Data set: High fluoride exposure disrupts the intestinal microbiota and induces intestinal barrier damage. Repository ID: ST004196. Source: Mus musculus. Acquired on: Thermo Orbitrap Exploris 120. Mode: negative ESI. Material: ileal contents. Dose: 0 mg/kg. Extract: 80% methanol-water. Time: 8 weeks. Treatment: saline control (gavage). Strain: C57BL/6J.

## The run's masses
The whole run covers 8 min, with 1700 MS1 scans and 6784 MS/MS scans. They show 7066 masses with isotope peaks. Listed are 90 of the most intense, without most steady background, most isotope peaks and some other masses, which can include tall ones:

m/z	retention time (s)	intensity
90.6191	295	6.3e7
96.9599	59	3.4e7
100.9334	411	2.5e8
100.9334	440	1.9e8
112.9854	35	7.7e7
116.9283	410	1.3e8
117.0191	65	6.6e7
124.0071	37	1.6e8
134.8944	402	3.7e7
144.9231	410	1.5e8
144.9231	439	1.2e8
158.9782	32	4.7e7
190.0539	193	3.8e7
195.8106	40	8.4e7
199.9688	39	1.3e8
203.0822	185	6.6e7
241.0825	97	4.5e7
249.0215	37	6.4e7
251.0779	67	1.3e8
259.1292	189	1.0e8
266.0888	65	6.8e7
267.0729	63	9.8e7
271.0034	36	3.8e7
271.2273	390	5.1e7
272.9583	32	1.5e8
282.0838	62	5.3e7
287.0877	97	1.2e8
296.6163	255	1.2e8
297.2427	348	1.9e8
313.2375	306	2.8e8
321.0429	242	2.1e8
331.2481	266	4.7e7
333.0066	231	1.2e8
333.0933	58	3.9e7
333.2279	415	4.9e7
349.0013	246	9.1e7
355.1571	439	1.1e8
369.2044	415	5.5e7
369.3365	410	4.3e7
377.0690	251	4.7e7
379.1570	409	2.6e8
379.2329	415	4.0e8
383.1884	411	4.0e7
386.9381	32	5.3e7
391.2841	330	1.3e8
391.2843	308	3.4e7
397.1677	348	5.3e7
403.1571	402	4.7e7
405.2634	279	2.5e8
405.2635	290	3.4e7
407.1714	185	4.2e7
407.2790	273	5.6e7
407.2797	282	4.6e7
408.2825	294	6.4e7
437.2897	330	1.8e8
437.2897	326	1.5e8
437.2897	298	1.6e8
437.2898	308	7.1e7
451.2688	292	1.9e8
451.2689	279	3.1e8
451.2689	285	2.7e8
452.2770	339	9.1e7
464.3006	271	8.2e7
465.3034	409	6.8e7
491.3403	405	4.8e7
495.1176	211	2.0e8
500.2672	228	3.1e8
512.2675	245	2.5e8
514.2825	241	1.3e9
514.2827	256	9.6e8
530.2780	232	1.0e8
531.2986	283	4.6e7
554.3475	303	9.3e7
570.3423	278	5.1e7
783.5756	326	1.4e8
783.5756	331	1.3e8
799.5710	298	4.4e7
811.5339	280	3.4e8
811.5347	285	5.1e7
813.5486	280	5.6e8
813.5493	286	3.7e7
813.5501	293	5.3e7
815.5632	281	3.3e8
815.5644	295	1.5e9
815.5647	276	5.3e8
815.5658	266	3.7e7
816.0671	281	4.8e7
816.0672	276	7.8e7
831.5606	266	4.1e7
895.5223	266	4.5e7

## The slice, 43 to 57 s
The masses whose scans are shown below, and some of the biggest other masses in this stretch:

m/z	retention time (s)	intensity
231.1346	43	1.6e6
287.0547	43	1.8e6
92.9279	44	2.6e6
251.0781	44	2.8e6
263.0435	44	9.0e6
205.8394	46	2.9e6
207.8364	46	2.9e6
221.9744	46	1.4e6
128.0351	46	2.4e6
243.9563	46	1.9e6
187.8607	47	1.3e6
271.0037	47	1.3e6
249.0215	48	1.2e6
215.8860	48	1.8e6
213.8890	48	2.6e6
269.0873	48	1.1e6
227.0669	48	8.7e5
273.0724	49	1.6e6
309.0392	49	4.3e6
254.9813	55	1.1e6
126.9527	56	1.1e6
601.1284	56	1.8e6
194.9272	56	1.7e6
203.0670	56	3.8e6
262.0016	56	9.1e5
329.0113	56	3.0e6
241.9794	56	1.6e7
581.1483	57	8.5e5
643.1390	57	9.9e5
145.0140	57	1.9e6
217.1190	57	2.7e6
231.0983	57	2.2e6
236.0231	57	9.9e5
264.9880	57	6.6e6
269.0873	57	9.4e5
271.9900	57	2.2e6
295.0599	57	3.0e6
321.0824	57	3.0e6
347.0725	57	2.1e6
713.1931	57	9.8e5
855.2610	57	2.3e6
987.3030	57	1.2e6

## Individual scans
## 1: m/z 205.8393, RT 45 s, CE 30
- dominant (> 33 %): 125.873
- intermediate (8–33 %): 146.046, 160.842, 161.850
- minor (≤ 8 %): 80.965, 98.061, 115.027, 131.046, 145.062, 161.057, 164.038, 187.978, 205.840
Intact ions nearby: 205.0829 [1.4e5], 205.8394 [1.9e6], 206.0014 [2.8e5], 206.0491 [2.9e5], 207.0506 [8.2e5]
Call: Reads as inorganic or metal-containing ion. Estimated probability 0.80.

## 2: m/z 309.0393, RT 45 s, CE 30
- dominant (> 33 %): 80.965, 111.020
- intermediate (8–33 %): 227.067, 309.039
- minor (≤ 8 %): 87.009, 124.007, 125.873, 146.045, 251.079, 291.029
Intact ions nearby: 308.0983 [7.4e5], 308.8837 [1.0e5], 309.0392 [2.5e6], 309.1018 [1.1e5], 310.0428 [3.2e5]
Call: Likely formula C9H14N2O8S ([M-H]-, ion C9H13N2O8S-). Estimated probability 0.88.
Fragment ions:
80.965: HO3S-
87.009: C3H3O3-
111.020: C4H3N2O2- (loss of C5H10O6S)
124.007: C2H6NO3S- (loss of C7H7NO5)
227.067: C9H11N2O5- (loss of H2O3S)
309.039: C9H13N2O8S- precursor

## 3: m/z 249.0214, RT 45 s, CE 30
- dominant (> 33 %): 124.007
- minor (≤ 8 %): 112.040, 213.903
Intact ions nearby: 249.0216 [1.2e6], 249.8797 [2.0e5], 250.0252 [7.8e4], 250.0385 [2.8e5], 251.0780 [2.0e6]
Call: Tentative composition C4H13N2O6S2-. Estimated probability 0.89.
Fragment ions:
124.007: C2H6NO3S- (loss of C2H7NO3S)

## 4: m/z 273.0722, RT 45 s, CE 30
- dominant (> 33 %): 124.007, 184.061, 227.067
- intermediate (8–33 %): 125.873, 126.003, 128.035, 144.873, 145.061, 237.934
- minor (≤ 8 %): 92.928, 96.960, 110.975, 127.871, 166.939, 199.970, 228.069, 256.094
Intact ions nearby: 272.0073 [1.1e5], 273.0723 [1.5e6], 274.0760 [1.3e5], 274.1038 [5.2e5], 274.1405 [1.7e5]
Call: Ion formula C10H13N2O7-; adduct and structure open. Estimated probability 1.00.
Fragment ions:
128.035: C5H6NO3- (loss of C5H7NO4)
145.061: C5H9N2O3- (loss of C5H4O4)
184.061: C8H10NO4- (loss of C2H3NO3)
227.067: C9H11N2O5- (loss of CH2O2)

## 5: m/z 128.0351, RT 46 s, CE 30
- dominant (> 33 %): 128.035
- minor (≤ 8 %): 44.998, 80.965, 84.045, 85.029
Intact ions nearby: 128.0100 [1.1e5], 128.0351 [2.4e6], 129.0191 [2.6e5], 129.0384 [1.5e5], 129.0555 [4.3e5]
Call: [M-H]- of C5H7NO3; a weak lead is dimethadione, CC1(C)OC(=O)N=C1O or something close to it. Estimated probability 0.51.
Fragment ions:
44.998: CHO2- (loss of C4H5NO)
84.045: C4H6NO- (loss of CO2)
85.029: C4H5O2- (loss of HNCO)
128.035: C5H6NO3- precursor
Structure candidates for C5H7NO3 [M-H]-, most likely first:
dimethadione, CC1(C)OC(=O)N=C1O 41%
4-amino-2-methyl-4-oxobut-2-enoic acid, CC(=CC(N)=O)C(=O)O 4%
not listed 55%

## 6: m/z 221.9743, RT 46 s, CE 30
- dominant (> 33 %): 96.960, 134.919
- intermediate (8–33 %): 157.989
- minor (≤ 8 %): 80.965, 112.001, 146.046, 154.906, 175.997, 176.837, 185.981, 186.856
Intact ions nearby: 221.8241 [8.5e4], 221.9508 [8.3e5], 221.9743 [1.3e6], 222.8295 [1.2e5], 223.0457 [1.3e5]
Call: Reads as inorganic or metal-containing ion. Estimated probability 0.80.

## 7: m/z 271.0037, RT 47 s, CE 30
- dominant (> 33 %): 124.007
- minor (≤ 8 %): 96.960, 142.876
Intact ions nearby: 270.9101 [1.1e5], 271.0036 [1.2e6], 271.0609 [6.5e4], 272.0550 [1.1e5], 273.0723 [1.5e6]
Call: Tentative composition C4H12N2NaO6S2-. Another ion of the same compound would help confirm this. Estimated probability 0.86.
Fragment ions:
124.007: C2H6NO3S- (loss of C2H6NNaO3S)

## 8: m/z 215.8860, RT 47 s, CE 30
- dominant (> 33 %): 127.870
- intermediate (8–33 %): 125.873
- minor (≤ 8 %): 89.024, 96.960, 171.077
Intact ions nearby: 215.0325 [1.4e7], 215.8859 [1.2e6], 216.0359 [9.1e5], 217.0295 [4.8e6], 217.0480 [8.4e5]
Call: Reads as inorganic or metal-containing ion. A better scan would help confirm this. Estimated probability 0.78. The spectrum may be mixed.

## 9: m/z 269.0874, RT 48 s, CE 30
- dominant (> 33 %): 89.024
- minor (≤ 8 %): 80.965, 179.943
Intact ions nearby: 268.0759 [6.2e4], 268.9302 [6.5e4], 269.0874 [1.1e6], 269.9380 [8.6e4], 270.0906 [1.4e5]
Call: Ion formula C9H17O9-; adduct and structure open. Estimated probability 0.96.
Fragment ions:
89.024: C3H5O3- (loss of C6H12O6)

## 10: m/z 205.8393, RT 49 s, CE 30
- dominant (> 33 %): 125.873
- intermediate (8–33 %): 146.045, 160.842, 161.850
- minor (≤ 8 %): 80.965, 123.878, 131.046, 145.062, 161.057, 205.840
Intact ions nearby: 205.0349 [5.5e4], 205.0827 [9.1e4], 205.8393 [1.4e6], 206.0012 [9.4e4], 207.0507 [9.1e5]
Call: Reads as inorganic or metal-containing ion. Estimated probability 0.80.

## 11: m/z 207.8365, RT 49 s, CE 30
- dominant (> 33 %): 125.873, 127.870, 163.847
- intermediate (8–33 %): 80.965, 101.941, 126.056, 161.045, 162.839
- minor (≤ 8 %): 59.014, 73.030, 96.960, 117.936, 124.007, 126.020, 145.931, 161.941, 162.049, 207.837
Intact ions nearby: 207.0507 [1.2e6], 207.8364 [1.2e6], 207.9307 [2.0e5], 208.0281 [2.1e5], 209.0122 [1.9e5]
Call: Reads as inorganic or metal-containing ion. Estimated probability 0.80. The spectrum may be mixed.

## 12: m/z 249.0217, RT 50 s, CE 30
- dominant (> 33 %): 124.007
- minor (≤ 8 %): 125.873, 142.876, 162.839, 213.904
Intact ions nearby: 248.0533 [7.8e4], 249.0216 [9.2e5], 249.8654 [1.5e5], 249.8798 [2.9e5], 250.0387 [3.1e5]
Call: Tentative composition C4H13N2O6S2-. Another ion of the same compound would help confirm this. Estimated probability 0.87.
Fragment ions:
124.007: C2H6NO3S- (loss of C2H7NO3S)

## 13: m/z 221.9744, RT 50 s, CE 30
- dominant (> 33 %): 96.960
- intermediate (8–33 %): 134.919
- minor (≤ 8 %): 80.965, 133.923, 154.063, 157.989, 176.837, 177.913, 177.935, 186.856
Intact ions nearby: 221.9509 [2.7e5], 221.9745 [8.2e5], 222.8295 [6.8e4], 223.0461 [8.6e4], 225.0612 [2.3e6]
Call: Reads as inorganic or metal-containing ion. Estimated probability 0.80.

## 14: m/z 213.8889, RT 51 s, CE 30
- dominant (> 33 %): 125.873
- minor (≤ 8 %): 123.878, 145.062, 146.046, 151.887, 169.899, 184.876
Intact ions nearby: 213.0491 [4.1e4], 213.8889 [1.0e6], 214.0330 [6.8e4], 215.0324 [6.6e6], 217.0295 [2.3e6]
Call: Reads as inorganic or metal-containing ion. Estimated probability 0.80.

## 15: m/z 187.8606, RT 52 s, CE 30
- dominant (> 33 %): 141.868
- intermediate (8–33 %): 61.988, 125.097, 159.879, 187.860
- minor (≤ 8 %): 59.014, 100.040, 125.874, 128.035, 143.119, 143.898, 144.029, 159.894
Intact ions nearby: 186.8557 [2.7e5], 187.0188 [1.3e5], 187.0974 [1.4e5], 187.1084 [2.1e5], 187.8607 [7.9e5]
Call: Reads as inorganic or metal-containing ion. Estimated probability 0.80.

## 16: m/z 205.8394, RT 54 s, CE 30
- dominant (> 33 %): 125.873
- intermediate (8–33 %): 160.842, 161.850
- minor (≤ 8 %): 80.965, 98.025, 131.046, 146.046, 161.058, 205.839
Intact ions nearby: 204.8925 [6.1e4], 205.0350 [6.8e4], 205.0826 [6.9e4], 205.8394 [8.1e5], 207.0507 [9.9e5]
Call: Reads as inorganic or metal-containing ion. Estimated probability 0.80.

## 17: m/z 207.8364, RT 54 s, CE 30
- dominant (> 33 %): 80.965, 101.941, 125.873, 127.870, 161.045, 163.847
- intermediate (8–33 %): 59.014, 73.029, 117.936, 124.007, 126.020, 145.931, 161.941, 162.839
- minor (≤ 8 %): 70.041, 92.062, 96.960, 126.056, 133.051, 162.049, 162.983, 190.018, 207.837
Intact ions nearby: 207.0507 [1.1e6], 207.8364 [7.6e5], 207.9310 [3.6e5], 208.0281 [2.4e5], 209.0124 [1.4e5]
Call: Reads as inorganic or metal-containing ion. Estimated probability 0.80. The spectrum may be mixed.

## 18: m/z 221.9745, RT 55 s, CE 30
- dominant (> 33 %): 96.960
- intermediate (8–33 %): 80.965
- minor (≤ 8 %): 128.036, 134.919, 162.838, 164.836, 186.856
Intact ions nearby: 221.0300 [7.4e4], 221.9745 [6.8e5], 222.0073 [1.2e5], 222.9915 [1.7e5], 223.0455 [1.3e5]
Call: Reads as inorganic or metal-containing ion. Estimated probability 0.80.

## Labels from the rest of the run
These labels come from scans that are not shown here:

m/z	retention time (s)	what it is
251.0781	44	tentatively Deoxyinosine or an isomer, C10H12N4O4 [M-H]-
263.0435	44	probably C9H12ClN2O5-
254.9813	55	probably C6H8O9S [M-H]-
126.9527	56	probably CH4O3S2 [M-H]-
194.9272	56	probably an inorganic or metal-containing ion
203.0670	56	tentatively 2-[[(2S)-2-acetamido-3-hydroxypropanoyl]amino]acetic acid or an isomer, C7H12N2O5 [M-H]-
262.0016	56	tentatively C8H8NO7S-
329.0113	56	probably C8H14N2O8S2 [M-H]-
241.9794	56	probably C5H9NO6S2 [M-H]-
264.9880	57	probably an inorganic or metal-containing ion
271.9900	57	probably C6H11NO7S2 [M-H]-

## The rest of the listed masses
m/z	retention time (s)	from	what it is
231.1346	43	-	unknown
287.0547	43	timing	probably [M+Cl]- of the molecule that gives 251.0781 (tentatively Deoxyinosine or an isomer)
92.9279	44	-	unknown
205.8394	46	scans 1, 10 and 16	probably an inorganic or metal-containing ion
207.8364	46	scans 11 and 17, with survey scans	probably an isotope peak of 205.8394
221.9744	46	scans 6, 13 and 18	probably an inorganic or metal-containing ion
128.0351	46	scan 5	tentatively dimethadione or an isomer, C5H7NO3 [M-H]-
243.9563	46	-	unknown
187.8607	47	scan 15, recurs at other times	probably an inorganic or metal-containing ion (perhaps background, or a peak's tail)
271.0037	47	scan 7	tentatively C4H12N2NaO6S2-
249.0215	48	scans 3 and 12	tentatively C4H13N2O6S2-
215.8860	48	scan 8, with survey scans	probably an isotope peak of 213.8890
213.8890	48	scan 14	probably an inorganic or metal-containing ion
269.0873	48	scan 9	C9H17O9-
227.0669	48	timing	probably an in-source fragment of the molecule that gives 309.0392 (C9H14N2O8S)
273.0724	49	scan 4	C10H13N2O7-
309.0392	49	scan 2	probably C9H14N2O8S [M-H]-
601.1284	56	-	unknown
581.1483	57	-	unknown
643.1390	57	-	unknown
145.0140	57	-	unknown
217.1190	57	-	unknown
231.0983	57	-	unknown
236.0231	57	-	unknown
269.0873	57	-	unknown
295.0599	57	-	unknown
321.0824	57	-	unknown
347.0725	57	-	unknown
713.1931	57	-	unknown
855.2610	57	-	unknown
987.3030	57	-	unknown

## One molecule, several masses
- At 44 s, 2 masses probably come from one molecule, tentatively Deoxyinosine or an isomer (C10H12N4O4): 251.0781 [M-H]- and 287.0547 [M+Cl]-.
- At 49 s, 2 masses probably come from one molecule, C9H14N2O8S: 309.0392 [M-H]- and 227.0669 fragment.